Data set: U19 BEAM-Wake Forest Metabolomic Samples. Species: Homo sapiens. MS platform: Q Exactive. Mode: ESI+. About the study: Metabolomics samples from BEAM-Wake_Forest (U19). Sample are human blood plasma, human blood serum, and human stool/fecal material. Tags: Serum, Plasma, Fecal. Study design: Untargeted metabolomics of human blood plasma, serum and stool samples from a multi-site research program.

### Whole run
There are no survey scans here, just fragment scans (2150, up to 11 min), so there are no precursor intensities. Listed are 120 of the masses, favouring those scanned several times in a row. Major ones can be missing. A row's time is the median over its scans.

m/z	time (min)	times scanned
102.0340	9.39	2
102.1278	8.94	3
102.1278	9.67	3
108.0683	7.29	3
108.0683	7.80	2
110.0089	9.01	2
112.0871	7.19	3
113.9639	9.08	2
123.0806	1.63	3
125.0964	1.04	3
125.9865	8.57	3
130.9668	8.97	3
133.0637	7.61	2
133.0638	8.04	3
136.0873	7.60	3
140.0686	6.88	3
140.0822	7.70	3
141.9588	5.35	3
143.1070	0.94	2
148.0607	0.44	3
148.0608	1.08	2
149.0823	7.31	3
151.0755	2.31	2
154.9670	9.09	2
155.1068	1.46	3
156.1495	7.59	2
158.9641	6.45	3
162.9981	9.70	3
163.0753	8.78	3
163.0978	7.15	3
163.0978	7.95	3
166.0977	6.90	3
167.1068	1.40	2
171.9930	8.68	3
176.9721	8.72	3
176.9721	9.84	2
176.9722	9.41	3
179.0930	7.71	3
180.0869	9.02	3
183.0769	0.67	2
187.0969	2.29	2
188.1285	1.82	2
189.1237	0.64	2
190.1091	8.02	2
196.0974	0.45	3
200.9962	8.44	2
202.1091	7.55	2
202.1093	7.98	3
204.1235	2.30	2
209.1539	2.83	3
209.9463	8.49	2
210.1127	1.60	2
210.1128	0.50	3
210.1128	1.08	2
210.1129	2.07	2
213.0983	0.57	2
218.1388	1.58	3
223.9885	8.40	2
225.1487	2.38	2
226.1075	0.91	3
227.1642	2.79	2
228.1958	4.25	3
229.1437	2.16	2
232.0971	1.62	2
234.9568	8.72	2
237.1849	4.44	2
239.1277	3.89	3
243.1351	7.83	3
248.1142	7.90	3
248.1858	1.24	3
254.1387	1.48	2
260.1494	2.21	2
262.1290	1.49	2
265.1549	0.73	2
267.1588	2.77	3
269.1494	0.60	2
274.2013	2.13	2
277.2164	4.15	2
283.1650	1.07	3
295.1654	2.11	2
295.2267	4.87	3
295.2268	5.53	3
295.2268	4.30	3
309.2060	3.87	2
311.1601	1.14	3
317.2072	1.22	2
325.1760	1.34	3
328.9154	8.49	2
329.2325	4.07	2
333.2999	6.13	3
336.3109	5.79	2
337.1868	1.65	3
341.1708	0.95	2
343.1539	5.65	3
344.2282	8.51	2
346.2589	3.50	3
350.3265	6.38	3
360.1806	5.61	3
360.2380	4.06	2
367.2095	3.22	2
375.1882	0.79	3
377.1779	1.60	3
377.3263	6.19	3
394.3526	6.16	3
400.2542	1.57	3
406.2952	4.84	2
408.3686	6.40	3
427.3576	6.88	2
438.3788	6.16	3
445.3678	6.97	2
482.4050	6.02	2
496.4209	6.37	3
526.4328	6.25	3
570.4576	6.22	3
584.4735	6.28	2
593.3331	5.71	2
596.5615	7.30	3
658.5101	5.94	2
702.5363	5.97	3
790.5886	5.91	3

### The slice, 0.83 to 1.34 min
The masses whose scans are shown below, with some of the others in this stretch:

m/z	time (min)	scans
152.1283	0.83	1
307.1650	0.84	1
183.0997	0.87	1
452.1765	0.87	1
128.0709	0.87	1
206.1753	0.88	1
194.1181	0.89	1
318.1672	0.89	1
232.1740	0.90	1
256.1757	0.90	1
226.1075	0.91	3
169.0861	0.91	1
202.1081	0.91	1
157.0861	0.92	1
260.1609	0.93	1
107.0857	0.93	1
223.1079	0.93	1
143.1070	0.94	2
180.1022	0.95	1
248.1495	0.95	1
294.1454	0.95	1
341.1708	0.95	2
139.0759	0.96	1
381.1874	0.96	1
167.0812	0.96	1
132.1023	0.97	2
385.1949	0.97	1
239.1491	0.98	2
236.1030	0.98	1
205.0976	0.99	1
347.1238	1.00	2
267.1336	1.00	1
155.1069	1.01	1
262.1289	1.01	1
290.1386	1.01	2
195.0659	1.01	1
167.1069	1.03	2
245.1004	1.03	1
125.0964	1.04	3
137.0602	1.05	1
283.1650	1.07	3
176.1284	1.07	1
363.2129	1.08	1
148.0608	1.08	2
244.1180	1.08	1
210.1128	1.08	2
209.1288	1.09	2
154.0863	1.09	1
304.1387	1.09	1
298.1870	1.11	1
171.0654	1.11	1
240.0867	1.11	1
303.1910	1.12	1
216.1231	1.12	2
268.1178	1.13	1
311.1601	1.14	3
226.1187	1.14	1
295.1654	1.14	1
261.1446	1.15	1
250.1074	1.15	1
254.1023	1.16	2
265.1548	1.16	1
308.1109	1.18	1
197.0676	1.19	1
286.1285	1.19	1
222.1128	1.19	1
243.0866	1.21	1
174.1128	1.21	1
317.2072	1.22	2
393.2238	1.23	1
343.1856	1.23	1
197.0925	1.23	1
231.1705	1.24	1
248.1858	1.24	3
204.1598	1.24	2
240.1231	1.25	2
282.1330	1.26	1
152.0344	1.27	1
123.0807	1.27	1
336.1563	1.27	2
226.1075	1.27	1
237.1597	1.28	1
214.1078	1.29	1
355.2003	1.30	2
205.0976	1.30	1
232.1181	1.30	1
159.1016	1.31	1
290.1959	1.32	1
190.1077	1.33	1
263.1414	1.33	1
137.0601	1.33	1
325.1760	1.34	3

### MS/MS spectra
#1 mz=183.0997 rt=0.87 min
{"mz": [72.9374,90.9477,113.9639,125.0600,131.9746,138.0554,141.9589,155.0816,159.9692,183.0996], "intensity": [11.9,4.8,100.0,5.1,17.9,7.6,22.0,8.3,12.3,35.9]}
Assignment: Likely inorganic or metal-containing ion. (p = 0.80)

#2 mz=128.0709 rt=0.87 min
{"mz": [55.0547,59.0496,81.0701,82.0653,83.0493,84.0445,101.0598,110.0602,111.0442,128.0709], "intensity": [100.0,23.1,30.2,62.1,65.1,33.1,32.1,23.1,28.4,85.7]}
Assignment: Composition C6H10NO2+; not identified further. (p = 0.98).
Annotated peaks:
  55.0547 = C4H7+
  59.0496 = C3H7O+
  82.0653 = C5H8N+
  83.0493 = C5H7O+
  84.0445 = C4H6NO+
  101.0598 = C5H9O2+
  110.0602 = C6H8NO+
  111.0442 = C6H7O2+
  128.0709 = C6H10NO2+ (precursor)

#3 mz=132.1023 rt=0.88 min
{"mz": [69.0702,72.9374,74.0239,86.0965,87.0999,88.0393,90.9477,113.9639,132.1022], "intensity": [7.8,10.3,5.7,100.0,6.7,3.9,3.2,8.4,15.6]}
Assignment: Ion C6H14NO2+, likely [M+H]+ of C6H13NO2; structure open. (p = 0.96). Class: Carboxylic acids and derivatives.
Possible structures for C6H13NO2 [M+H]+ (probability):
  Isoleucine, CCC(C)C(N)C(=O)O, p=0.30
  Leucine, CC(C)CC(N)C(=O)O, p=0.06
  something else, p=0.64
Annotated peaks:
  69.0702 = C5H9+
  74.0239 = C2H4NO2+
  86.0965 = C5H12N+
  132.1022 = C6H14NO2+ (precursor)

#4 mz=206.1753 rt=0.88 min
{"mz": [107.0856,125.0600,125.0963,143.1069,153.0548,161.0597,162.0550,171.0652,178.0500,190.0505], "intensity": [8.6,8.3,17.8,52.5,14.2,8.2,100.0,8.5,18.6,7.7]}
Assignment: Ion C10H24NO3+, likely [M+NH4]+ of C10H20O3; structure open.

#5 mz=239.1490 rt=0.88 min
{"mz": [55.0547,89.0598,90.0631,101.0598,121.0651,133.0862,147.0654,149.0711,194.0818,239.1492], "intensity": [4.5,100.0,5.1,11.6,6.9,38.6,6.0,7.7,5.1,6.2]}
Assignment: Tentatively pentaethylene glycol, OCCOCCOCCOCCOCCO or a related isomer (C10H22O6, [M+H]+). (p = 0.58). Class: Organooxygen compounds.
Possible structures for C10H22O6 [M+H]+ (probability):
  pentaethylene glycol, OCCOCCOCCOCCOCCO, p=0.47
  something else, p=0.53
Annotated peaks:
  55.0547 = C4H7+
  89.0598 = C4H9O2+
  101.0598 = C5H9O2+
  121.0651 = C8H9O+
  133.0862 = C6H13O3+
  239.1492 = C10H23O6+ (precursor)

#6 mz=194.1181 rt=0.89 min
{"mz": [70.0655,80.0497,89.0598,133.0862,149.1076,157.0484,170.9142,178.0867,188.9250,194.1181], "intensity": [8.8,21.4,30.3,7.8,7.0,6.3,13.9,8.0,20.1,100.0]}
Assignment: Best ion formula, uncertain: C11H16NO2+. This scan alone may not settle the call. (p = 0.53).
Possible structures for C11H15NO2 [M+H]+ (probability):
  N,N-Dimethyl-phenylalanine, CN(C)C(Cc1ccccc1)C(=O)O, p=0.12
  something else, p=0.88
Annotated peaks:
  70.0655 = C4H8N+
  80.0497 = C5H6N+
  178.0867 = C10H12NO2+
  194.1181 = C11H16NO2+ (precursor)

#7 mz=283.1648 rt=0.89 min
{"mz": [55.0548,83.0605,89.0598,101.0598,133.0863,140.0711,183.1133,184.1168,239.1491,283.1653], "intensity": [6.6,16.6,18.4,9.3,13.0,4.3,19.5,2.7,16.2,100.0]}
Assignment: Best ion formula, uncertain: C14H23N2O4+. This ion alone may not settle the call. (p = 0.69).
Annotated peaks:
  55.0548 = C4H7+
  83.0605 = C4H7N2+
  101.0598 = C5H9O2+
  140.0711 = C7H10NO2+
  183.1133 = C9H15N2O2+
  283.1653 = C14H23N2O4+ (precursor)

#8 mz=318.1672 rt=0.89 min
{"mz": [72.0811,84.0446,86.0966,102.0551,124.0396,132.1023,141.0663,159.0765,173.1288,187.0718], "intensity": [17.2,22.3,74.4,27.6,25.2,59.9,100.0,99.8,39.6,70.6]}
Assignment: Tentatively Gly-Glu-Leu, CC(C)CC(NC(=O)C(CCC(=O)O)NC(=O)CN)C(=O)O or a related isomer (C13H23N3O6, [M+H]+). (p = 0.51). Class: Carboxylic acids and derivatives.
Possible structures for C13H23N3O6 [M+H]+ (probability):
  Gly-Glu-Leu, CC(C)CC(NC(=O)C(CCC(=O)O)NC(=O)CN)C(=O)O, p=0.33
  Gly-Glu-Ile, CCC(C)C(NC(=O)C(CCC(=O)O)NC(=O)CN)C(=O)O, p=0.09
  something else, p=0.58
Annotated peaks:
  72.0811 = C4H10N+
  84.0446 = C4H6NO+
  86.0966 = C5H12N+
  102.0551 = C4H8NO2+
  124.0396 = C6H6NO2+
  132.1023 = C6H14NO2+
  141.0663 = C6H9N2O2+
  159.0765 = C6H11N2O3+
  173.1288 = C8H17N2O2+
  187.0718 = C7H11N2O4+

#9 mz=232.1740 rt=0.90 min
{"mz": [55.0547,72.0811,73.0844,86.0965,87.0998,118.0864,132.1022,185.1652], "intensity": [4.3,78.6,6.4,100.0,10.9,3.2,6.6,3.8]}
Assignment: Tentatively ValylIsoleucine, CCC(C)C(NC(=O)C(N)C(C)C)C(=O)O or a related isomer (C11H22N2O3, [M+H]+). (p = 0.51) Class: Carboxylic acids and derivatives. The selected precursor is its M+1 isotope peak.

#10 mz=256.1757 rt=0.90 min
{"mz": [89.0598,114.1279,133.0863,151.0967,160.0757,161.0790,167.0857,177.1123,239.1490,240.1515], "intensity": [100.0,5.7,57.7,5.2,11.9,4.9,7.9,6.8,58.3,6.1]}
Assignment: [M+NH4]+ of C10H22O6, probably pentaethylene glycol, OCCOCCOCCOCCOCCO. (p = 0.89). Class: Organooxygen compounds.
Possible structures for C10H22O6 [M+NH4]+ (probability):
  pentaethylene glycol, OCCOCCOCCOCCOCCO, p=0.89
  something else, p=0.11
Annotated peaks:
  89.0598 = C4H9O2+
  133.0863 = C6H13O3+
  151.0967 = C6H15O4+
  177.1123 = C8H17O4+
  239.1490 = C10H23O6+

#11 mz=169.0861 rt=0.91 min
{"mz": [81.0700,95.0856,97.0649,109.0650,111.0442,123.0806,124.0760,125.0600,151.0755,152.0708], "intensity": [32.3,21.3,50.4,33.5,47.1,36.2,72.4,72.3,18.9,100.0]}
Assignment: Ion C9H13O3+, likely [M+H]+ of C9H12O3; structure open. (p = 0.86).
Annotated peaks:
  81.0700 = C6H9+
  95.0856 = C7H11+
  97.0649 = C6H9O+
  109.0650 = C7H9O+
  111.0442 = C6H7O2+
  123.0806 = C8H11O+
  125.0600 = C7H9O2+
  151.0755 = C9H11O2+

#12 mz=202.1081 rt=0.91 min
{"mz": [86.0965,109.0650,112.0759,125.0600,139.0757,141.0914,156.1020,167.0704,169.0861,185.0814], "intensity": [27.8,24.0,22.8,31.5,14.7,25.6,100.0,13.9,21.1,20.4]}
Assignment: Composition C9H16NO4+; not identified further. (p = 0.99). Class: Carboxylic acids and derivatives.
Annotated peaks:
  86.0965 = C5H12N+
  109.0650 = C7H9O+
  112.0759 = C6H10NO+
  125.0600 = C7H9O2+
  139.0757 = C8H11O2+
  141.0914 = C8H13O2+
  156.1020 = C8H14NO2+
  167.0704 = C9H11O3+
  185.0814 = C9H13O4+

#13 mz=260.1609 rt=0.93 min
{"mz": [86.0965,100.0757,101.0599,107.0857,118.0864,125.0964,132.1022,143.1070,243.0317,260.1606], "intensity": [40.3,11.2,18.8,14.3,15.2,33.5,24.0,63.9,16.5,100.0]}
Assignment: Ion C11H22N3O4+, likely [M+H]+ of C11H21N3O4; structure open. (p = 0.77).
Annotated peaks:
  86.0965 = C5H12N+
  100.0757 = C5H10NO+
  101.0599 = C5H9O2+
  107.0857 = C8H11+
  118.0864 = C5H12NO2+
  125.0964 = C8H13O+
  132.1022 = C6H14NO2+
  143.1070 = C8H15O2+
  260.1606 = C11H22N3O4+ (precursor)

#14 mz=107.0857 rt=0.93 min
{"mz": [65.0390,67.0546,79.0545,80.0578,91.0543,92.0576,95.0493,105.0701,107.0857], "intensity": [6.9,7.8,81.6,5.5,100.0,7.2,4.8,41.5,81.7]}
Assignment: Composition C8H11+; not identified further. May be an in-source fragment. (p = 1.00).
Annotated peaks:
  65.0390 = C5H5+
  67.0546 = C5H7+
  79.0545 = C6H7+
  91.0543 = C7H7+
  107.0857 = C8H11+ (precursor)

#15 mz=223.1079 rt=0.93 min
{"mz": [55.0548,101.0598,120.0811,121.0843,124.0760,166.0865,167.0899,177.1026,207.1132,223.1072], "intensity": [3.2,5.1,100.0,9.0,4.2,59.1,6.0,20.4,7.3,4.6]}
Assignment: Putatively Glycyl-L-phenylalanine (C11H14N2O3, [M+H]+): NCC(=O)NC(Cc1ccccc1)C(=O)O. Class: Organic acids and derivatives > Carboxylic acids and derivatives.
Annotated peaks:
  120.0811 = C8H10N+ phenylalanine immonium
  166.0865 = C9H12NO2+
  177.1026 = C10H13N2O+
  223.1072 = C11H15N2O3+ (precursor)

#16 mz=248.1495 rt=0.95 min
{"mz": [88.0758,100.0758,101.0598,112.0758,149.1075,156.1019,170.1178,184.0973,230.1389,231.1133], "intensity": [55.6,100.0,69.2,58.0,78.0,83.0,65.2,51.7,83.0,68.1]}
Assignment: Ion C11H22NO5+, likely [M+H]+ of C11H21NO5; structure open. (p = 0.91).
Annotated peaks:
  88.0758 = C4H10NO+
  100.0758 = C5H10NO+
  101.0598 = C5H9O2+
  112.0758 = C6H10NO+
  156.1019 = C8H14NO2+
  170.1178 = C9H16NO2+
  184.0973 = C9H14NO3+
  230.1389 = C11H20NO4+

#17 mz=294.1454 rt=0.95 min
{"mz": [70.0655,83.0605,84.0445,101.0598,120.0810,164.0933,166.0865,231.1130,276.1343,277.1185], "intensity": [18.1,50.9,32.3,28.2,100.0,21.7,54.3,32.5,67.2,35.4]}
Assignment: Tentatively Gln-Phe, NC(=O)CCC(N)C(=O)NC(Cc1ccccc1)C(=O)O or a related isomer (C14H19N3O4, [M+H]+). (p = 0.68). Class: Carboxylic acids and derivatives.
Annotated peaks:
  70.0655 = C4H8N+
  83.0605 = C4H7N2+
  84.0445 = C4H6NO+
  101.0598 = C5H9O2+
  120.0810 = C8H10N+
  166.0865 = C9H12NO2+
  231.1130 = C13H15N2O2+
  276.1343 = C14H18N3O3+
  277.1185 = C14H17N2O4+

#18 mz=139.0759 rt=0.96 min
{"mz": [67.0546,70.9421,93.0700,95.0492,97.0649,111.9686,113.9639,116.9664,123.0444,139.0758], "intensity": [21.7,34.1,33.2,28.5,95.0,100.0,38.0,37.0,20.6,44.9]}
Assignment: Precursor loses C2H2O to 97.0649, CH2O2 to 93.0700. Low-mass fragments fit 123.0444 C7H7O2+, 97.0649 C6H9O+, 95.0492 C6H7O+, 93.0700 C7H9+, 67.0546 C5H7+. Formula: undetermined. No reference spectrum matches.

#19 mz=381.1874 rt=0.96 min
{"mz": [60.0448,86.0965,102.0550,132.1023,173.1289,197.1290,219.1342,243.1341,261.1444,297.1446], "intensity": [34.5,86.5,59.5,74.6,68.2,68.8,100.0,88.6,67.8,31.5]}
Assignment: Ion C15H29N2O9+, likely [M+H]+ of C15H28N2O9; structure open. (p = 0.97). Class: Carboxylic acids and derivatives.
Annotated peaks:
  60.0448 = C2H6NO+
  86.0965 = C5H12N+
  102.0550 = C4H8NO2+
  132.1023 = C6H14NO2+
  173.1289 = C8H17N2O2+
  197.1290 = C10H17N2O2+
  219.1342 = C9H19N2O4+
  243.1341 = C11H19N2O4+
  261.1444 = C11H21N2O5+
  297.1446 = C14H21N2O5+

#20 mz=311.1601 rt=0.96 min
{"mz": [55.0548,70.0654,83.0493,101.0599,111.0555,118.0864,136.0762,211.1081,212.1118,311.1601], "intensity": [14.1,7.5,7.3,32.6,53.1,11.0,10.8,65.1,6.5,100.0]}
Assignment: Formula only (level 4): C15H22N2O5, [M+H]+.
Annotated peaks:
  55.0548 = C4H7+
  70.0654 = C4H8N+
  83.0493 = C5H7O+
  101.0599 = C5H9O2+
  111.0555 = C5H7N2O+
  118.0864 = C5H12NO2+
  136.0762 = C8H10NO+
  211.1081 = C10H15N2O3+
  311.1601 = C15H23N2O5+ (precursor)

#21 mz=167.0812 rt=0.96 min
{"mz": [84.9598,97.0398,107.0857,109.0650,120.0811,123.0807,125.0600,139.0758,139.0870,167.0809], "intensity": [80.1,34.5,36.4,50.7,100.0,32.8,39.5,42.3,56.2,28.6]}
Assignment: Best ion formula, uncertain: C8H11N2O2+. (p = 0.78).
Annotated peaks:
  97.0398 = C4H5N2O+
  109.0650 = C7H9O+
  125.0600 = C7H9O2+
  139.0870 = C7H11N2O+
  167.0809 = C8H11N2O2+ (precursor)

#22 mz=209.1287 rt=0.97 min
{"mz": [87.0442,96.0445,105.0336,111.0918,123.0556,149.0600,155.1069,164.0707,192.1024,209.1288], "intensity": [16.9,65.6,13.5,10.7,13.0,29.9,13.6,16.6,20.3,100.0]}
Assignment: Composition C11H17N2O2+; not identified further. (p = 0.93).
Annotated peaks:
  87.0442 = C4H7O2+
  96.0445 = C5H6NO+
  105.0336 = C7H5O+
  111.0918 = C6H11N2+
  123.0556 = C6H7N2O+
  149.0600 = C9H9O2+
  155.1069 = C9H15O2+
  164.0707 = C9H10NO2+
  192.1024 = C11H14NO2+
  209.1288 = C11H17N2O2+ (precursor)

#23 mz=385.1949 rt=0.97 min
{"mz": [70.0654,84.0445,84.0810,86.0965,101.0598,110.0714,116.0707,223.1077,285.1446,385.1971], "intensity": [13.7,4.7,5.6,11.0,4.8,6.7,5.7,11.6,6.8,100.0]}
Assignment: Ion C16H30N2NaO7+, likely [M+Na]+ of C16H30N2O7; structure open. This ion alone may not settle the call. (p = 0.82).
Annotated peaks:
  70.0654 = C4H8N+
  84.0445 = C4H6NO+
  84.0810 = C5H10N+
  86.0965 = C5H12N+
  101.0598 = C5H9O2+
  116.0707 = C5H10NO2+
  285.1446 = C13H21N2O5+
  385.1971 = C16H30N2NaO7+ (precursor)

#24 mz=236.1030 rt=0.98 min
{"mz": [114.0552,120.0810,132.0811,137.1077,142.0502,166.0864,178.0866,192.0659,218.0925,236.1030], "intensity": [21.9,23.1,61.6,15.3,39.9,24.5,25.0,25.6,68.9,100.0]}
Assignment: Composition C11H14N3O3+; not identified further. (p = 0.93).
Annotated peaks:
  114.0552 = C5H8NO2+
  120.0810 = C8H10N+
  132.0811 = C9H10N+
  137.1077 = C8H13N2+
  142.0502 = C6H8NO3+
  166.0864 = C9H12NO2+
  178.0866 = C10H12NO2+
  192.0659 = C10H10NO3+
  218.0925 = C11H12N3O2+
  236.1030 = C11H14N3O3+ (precursor)

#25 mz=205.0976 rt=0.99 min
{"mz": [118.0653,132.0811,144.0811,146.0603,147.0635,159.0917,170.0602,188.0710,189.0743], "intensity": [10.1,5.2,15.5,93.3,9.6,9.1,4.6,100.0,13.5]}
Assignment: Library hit: Tryptophan; C11H12N2O2; [M+H]+; NC(Cc1c[nH]c2ccccc12)C(=O)O. Alternative with the same formula: O=C(O)CNCc1c[nH]c2ccccc12. Belongs to Indoles and derivatives.
Annotated peaks:
  118.0653 = C8H8N+
  132.0811 = C9H10N+
  144.0811 = C10H10N+
  146.0603 = C9H8NO+
  159.0917 = C10H11N2+
  170.0602 = C11H8NO+
  188.0710 = C11H10NO2+

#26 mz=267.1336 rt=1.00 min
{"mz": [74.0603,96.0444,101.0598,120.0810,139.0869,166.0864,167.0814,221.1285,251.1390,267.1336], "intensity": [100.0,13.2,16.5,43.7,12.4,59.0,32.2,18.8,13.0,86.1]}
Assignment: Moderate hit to H-Thr-Phe-OH, CC(O)C(N)C(=O)NC(Cc1ccccc1)C(=O)O; C13H18N2O4 as [M+H]+. The formula is firmer than the structure.
Annotated peaks:
  74.0603 = C3H8NO+
  96.0444 = C5H6NO+
  120.0810 = C8H10N+
  166.0864 = C9H12NO2+
  221.1285 = C12H17N2O2+
  267.1336 = C13H19N2O4+ (precursor)

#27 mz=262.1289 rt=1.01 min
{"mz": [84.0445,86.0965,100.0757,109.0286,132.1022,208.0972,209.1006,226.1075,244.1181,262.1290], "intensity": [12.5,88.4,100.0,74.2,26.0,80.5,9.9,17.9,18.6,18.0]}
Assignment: Ion C11H20NO6+, likely [M+H]+ of C11H19NO6; structure open. (p = 0.97).
Possible structures for C11H19NO6 [M+H]+ (probability):
  CC(O)(CC(=O)O)CC(=O)NCCCCC(=O)O (in silico), p=0.14
  something else, p=0.86
Annotated peaks:
  84.0445 = C4H6NO+
  86.0965 = C5H12N+
  100.0757 = C5H10NO+
  109.0286 = C6H5O2+
  132.1022 = C6H14NO2+
  208.0972 = C11H14NO3+
  226.1075 = C11H16NO4+
  244.1181 = C11H18NO5+
  262.1290 = C11H20NO6+ (precursor)

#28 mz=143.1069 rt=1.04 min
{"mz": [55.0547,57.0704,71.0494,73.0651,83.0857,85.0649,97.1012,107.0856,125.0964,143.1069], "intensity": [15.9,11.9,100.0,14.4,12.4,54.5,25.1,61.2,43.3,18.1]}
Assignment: Composition C8H15O2+; not identified further. (p = 1.00).
Annotated peaks:
  55.0547 = C4H7+
  57.0704 = C4H9+
  71.0494 = C4H7O+
  73.0651 = C4H9O+
  83.0857 = C6H11+
  85.0649 = C5H9O+
  97.1012 = C7H13+
  107.0856 = C8H11+
  125.0964 = C8H13O+
  143.1069 = C8H15O2+ (precursor)

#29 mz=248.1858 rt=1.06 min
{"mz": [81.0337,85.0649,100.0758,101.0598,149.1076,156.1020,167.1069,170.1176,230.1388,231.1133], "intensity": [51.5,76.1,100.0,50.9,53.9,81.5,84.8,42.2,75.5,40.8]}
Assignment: Composition C12H26NO4+; not identified further. (p = 0.98).
Annotated peaks:
  81.0337 = C5H5O+
  85.0649 = C5H9O+
  101.0598 = C5H9O2+
  167.1069 = C10H15O2+
  170.1176 = C9H16NO2+

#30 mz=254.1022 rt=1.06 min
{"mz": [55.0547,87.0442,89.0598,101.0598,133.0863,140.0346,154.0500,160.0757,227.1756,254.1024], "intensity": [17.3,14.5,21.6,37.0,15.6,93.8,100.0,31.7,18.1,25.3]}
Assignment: Ion C12H16NO5+, likely [M+H]+ of C12H15NO5; structure open. (p = 0.98).
Annotated peaks:
  55.0547 = C4H7+
  87.0442 = C4H7O2+
  89.0598 = C4H9O2+
  101.0598 = C5H9O2+
  133.0863 = C6H13O3+
  140.0346 = C6H6NO3+
  154.0500 = C7H8NO3+
  160.0757 = C10H10NO+
  254.1024 = C12H16NO5+ (precursor)

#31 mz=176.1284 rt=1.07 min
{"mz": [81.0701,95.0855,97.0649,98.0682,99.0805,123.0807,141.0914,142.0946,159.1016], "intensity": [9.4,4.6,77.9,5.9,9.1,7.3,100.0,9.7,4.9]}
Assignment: Ion C8H18NO3+, likely [M+NH4]+ of C8H14O3; structure open. (p = 0.96).
Possible structures for C8H14O3 [M+NH4]+ (probability):
  5-ethyl-5-[(1R)-1-hydroxyethyl]oxolan-2-one, CCC1(C(C)O)CCC(=O)O1, p=0.05
  4-ethyl-5-oxohexanoic acid, CCC(CCC(=O)O)C(C)=O, p=0.05
  6-(1-hydroxyethyl)-5-methyloxan-2-one, CC(O)C1OC(=O)CCC1C, p=0.04
  something else, p=0.86
Annotated peaks:
  81.0701 = C6H9+
  95.0855 = C7H11+
  97.0649 = C6H9O+
  99.0805 = C6H11O+
  123.0807 = C8H11O+
  141.0914 = C8H13O2+
  159.1016 = C8H15O3+

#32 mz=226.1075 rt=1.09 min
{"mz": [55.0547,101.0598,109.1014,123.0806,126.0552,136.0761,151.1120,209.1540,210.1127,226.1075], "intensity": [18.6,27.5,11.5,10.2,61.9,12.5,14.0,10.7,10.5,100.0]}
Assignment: Composition C11H16NO4+; not identified further. (p = 0.99).
Annotated peaks:
  55.0547 = C4H7+
  101.0598 = C5H9O2+
  109.1014 = C8H13+
  123.0806 = C8H11O+
  126.0552 = C6H8NO2+
  136.0761 = C8H10NO+
  151.1120 = C10H15O+
  226.1075 = C11H16NO4+ (precursor)

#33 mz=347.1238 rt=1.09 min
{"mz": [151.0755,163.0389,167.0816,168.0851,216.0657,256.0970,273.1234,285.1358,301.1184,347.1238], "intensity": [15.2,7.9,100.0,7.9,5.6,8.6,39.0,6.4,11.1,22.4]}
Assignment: Ion C17H19N2O6+, likely [M+H]+ of C17H18N2O6; structure open. (p = 0.93).
Annotated peaks:
  151.0755 = C9H11O2+
  163.0389 = C9H7O3+
  167.0816 = C8H11N2O2+
  216.0657 = C12H10NO3+
  256.0970 = C15H14NO3+
  273.1234 = C15H17N2O3+
  301.1184 = C16H17N2O4+
  347.1238 = C17H19N2O6+ (precursor)

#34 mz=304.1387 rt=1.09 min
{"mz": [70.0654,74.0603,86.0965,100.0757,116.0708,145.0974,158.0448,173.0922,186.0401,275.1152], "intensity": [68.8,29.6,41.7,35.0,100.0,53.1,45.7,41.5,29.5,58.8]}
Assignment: Best ion formula, uncertain: C13H22NO7+. This ion alone may not settle the call. (p = 0.79).
Annotated peaks:
  70.0654 = C4H8N+
  74.0603 = C3H8NO+
  86.0965 = C5H12N+
  100.0757 = C5H10NO+
  116.0708 = C5H10NO2+
  158.0448 = C6H8NO4+
  186.0401 = C7H8NO5+

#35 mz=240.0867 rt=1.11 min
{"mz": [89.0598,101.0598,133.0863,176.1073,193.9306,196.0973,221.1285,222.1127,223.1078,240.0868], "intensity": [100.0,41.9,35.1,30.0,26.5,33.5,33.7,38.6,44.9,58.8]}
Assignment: Composition C11H14NO5+; not identified further. (p = 0.90).
Possible structures for C11H13NO5 [M+H]+ (probability):
  2-[(carboxymethyl)(methyl)amino]-5-methoxybenzoic acid, COc1ccc(N(C)CC(=O)O)c(C(=O)O)c1, p=0.14
  O=C1OC2C(O)C(=CCO)C3=CC(O)CN1C32 (in silico), p=0.04
  something else, p=0.82
Annotated peaks:
  89.0598 = C4H9O2+
  101.0598 = C5H9O2+
  196.0973 = C10H14NO3+
  240.0868 = C11H14NO5+ (precursor)

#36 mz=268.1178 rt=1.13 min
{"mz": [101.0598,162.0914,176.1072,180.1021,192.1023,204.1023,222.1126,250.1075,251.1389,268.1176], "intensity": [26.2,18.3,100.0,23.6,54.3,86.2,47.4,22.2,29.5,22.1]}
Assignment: Composition C13H18NO5+; not identified further. (p = 0.99).
Annotated peaks:
  101.0598 = C5H9O2+
  162.0914 = C10H12NO+
  176.1072 = C11H14NO+
  180.1021 = C10H14NO2+
  192.1023 = C11H14NO2+
  204.1023 = C12H14NO2+
  222.1126 = C12H16NO3+
  250.1075 = C13H16NO4+
  268.1176 = C13H18NO5+ (precursor)

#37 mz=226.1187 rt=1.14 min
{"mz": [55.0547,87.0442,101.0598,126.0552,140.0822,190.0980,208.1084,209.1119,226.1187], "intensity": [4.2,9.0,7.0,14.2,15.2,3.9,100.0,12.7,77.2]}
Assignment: Ion C10H16N3O3+, likely [M+H]+ of C10H15N3O3; structure open. (p = 0.94).
Annotated peaks:
  55.0547 = C4H7+
  87.0442 = C4H7O2+
  101.0598 = C5H9O2+
  126.0552 = C6H8NO2+
  140.0822 = C6H10N3O+
  208.1084 = C10H14N3O2+
  226.1187 = C10H16N3O3+ (precursor)

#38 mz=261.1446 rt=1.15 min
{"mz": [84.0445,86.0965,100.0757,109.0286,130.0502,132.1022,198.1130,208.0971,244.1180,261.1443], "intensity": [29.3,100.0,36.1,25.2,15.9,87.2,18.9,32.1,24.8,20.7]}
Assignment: C11H20N2O5, [M+H]+: gamma-Glutamylleucine or an isomer (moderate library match). OC(=O)C(CC(C)C)NC(=O)CCC(N)C(=O)O. Belongs to Organic acids and derivatives > Carboxylic acids and derivatives.
Annotated peaks:
  84.0445 = C4H6NO+
  86.0965 = C5H12N+
  130.0502 = C5H8NO3+
  132.1022 = C6H14NO2+
  198.1130 = C10H16NO3+
  244.1180 = C11H18NO5+
  261.1443 = C11H21N2O5+ (precursor)

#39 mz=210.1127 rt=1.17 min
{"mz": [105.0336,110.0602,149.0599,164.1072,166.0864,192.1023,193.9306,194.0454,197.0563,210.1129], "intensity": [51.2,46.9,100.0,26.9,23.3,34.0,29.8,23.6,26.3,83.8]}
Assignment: Best ion formula, uncertain: C11H16NO3+. (p = 0.88).
Annotated peaks:
  105.0336 = C7H5O+
  110.0602 = C6H8NO+
  149.0599 = C9H9O2+
  164.1072 = C10H14NO+
  166.0864 = C9H12NO2+
  192.1023 = C11H14NO2+
  210.1129 = C11H16NO3+ (precursor)

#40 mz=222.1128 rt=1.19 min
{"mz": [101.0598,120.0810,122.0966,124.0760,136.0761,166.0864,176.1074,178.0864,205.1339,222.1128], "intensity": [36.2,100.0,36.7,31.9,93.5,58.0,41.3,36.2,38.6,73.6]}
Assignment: Composition C12H16NO3+; not identified further. (p = 0.99).
Annotated peaks:
  101.0598 = C5H9O2+
  120.0810 = C8H10N+
  122.0966 = C8H12N+
  124.0760 = C7H10NO+
  136.0761 = C8H10NO+
  166.0864 = C9H12NO2+
  176.1074 = C11H14NO+
  178.0864 = C10H12NO2+
  222.1128 = C12H16NO3+ (precursor)

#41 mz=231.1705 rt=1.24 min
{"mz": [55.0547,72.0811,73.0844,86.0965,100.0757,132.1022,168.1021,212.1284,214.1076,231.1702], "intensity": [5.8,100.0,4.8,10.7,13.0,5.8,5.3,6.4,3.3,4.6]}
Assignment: Ion C11H23N2O3+, likely [M+H]+ of C11H22N2O3; structure open. (p = 0.96). Class: Carboxylic acids and derivatives.
Possible structures for C11H22N2O3 [M+H]+ (probability):
  Valylleucine, CC(C)CC(NC(=O)C(N)C(C)C)C(=O)O, p=0.08
  ValylIsoleucine, CCC(C)C(NC(=O)C(N)C(C)C)C(=O)O, p=0.05
  something else, p=0.87
Annotated peaks:
  55.0547 = C4H7+
  72.0811 = C4H10N+
  86.0965 = C5H12N+
  100.0757 = C5H10NO+
  132.1022 = C6H14NO2+
  168.1021 = C9H14NO2+
  231.1702 = C11H23N2O3+ (precursor)

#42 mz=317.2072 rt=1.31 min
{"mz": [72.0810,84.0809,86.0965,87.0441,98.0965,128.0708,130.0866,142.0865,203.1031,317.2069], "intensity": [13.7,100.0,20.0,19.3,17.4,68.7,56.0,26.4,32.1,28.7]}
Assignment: Ion C15H29N2O5+, likely [M+H]+ of C15H28N2O5; structure open. (p = 0.87).
Annotated peaks:
  72.0810 = C4H10N+
  84.0809 = C5H10N+
  86.0965 = C5H12N+
  87.0441 = C4H7O2+
  98.0965 = C6H12N+
  128.0708 = C6H10NO2+
  130.0866 = C6H12NO2+
  142.0865 = C7H12NO2+
  203.1031 = C8H15N2O4+
  317.2069 = C15H29N2O5+ (precursor)

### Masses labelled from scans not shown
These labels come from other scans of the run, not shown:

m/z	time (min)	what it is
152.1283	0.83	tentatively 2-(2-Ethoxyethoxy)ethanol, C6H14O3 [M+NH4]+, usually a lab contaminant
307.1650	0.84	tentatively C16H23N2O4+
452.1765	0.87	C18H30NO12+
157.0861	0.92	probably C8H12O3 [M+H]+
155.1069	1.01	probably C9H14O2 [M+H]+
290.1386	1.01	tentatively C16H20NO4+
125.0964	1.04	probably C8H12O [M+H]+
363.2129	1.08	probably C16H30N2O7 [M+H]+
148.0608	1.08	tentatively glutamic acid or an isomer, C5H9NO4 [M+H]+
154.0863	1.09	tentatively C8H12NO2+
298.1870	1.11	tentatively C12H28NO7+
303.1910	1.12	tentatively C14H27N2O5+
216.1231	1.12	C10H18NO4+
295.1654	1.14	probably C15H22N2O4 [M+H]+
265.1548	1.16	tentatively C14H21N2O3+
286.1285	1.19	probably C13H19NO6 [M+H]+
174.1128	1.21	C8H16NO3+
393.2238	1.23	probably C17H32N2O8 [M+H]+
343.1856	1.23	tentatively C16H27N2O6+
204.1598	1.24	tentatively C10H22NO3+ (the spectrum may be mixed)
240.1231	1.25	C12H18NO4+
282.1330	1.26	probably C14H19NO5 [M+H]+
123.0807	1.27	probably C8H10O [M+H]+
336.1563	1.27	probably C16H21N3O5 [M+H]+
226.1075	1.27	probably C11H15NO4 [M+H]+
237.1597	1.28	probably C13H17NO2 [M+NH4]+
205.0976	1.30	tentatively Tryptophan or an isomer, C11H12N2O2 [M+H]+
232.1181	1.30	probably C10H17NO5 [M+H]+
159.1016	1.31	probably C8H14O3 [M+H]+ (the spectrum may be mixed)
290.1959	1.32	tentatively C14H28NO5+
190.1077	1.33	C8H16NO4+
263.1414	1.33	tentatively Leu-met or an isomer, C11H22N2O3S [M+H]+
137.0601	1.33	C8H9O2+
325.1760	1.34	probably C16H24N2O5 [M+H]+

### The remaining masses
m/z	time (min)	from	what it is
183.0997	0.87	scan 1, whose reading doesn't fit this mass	no label
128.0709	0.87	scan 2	C6H10NO2+
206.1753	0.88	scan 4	probably C10H20O3 [M+NH4]+
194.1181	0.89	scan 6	tentatively C11H16NO2+
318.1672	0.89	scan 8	tentatively Gly-Glu-Leu or an isomer, C13H23N3O6 [M+H]+
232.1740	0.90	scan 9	perhaps an isotope peak of C11H23N2O3+
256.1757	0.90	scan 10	likely pentaethylene glycol, C10H22O6 [M+NH4]+, usually a lab contaminant
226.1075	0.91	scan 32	C11H16NO4+
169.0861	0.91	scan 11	probably C9H12O3 [M+H]+
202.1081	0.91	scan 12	C9H16NO4+
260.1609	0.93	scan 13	probably C11H21N3O4 [M+H]+
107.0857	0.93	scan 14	C8H11+
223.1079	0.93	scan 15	putatively Glycyl-L-phenylalanine, C11H14N2O3 [M+H]+
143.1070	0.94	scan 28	C8H15O2+
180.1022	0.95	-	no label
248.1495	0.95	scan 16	probably C11H21NO5 [M+H]+
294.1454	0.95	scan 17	tentatively Gln-Phe or an isomer, C14H19N3O4 [M+H]+
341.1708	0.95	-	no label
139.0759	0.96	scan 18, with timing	probably [M+H-H2O]+ of the molecule that gives 157.0861 (C8H12O3)
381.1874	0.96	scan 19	probably C15H28N2O9 [M+H]+
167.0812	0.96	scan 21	tentatively C8H11N2O2+
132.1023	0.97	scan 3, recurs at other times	probably C6H13NO2 [M+H]+ (perhaps background, or a peak's tail)
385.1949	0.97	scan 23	probably C16H30N2O7 [M+Na]+
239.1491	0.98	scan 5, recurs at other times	tentatively pentaethylene glycol or an isomer, C10H22O6 [M+H]+, usually a lab contaminant (perhaps background, or a peak's tail)
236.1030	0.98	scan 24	C11H14N3O3+
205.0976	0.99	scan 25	putatively Tryptophan or an isomer, C11H12N2O2 [M+H]+
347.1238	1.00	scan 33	probably C17H18N2O6 [M+H]+
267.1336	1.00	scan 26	tentatively H-Thr-Phe-OH or an isomer, C13H18N2O4 [M+H]+
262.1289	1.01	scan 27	probably C11H19NO6 [M+H]+
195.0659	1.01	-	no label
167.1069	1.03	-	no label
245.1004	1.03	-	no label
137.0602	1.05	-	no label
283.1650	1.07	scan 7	tentatively C14H23N2O4+
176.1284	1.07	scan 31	probably C8H14O3 [M+NH4]+
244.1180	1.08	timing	probably [M+H-NH3]+ of the molecule that gives 261.1446 (tentatively gamma-Glutamylleucine or an isomer)
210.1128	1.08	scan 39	tentatively C11H16NO3+
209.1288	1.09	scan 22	C11H17N2O2+
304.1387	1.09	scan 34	tentatively C13H22NO7+
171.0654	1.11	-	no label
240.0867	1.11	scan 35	C11H14NO5+
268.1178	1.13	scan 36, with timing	probably [M+H-H2O]+ of the molecule that gives 286.1285 (C13H19NO6)
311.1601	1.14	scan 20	probably C15H22N2O5 [M+H]+
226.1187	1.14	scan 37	probably C10H15N3O3 [M+H]+
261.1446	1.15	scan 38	tentatively gamma-Glutamylleucine or an isomer, C11H20N2O5 [M+H]+
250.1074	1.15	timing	probably [M+H-2H2O]+ of the molecule that gives 286.1285 (C13H19NO6)
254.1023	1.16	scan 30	probably C12H15NO5 [M+H]+
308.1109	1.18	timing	probably [M+Na]+ of the molecule that gives 286.1285 (C13H19NO6)
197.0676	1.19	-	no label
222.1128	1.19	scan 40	C12H16NO3+
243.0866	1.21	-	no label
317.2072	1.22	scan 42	probably C15H28N2O5 [M+H]+
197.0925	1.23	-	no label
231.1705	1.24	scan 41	probably C11H22N2O3 [M+H]+
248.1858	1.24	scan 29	C12H26NO4+
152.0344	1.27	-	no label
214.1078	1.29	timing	probably [M+H-H2O]+ of the molecule that gives 232.1181 (C10H17NO5)
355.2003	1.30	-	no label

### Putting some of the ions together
- At 0.92 min, 2 masses probably come from one molecule, C8H12O3: 157.0861 [M+H]+ and 139.0759 [M+H-H2O]+.
- At 1.15 min, 2 masses probably come from one molecule, tentatively gamma-Glutamylleucine or an isomer (C11H20N2O5): 261.1446 [M+H]+ and 244.1180 [M+H-NH3]+.
- At 1.19 min, 4 masses probably come from one molecule, C13H19NO6: 286.1285 [M+H]+, 308.1109 [M+Na]+, 268.1178 [M+H-H2O]+ and 250.1074 [M+H-2H2O]+.
- At 1.30 min, 2 masses probably come from one molecule, C10H17NO5: 232.1181 [M+H]+ and 214.1078 [M+H-H2O]+.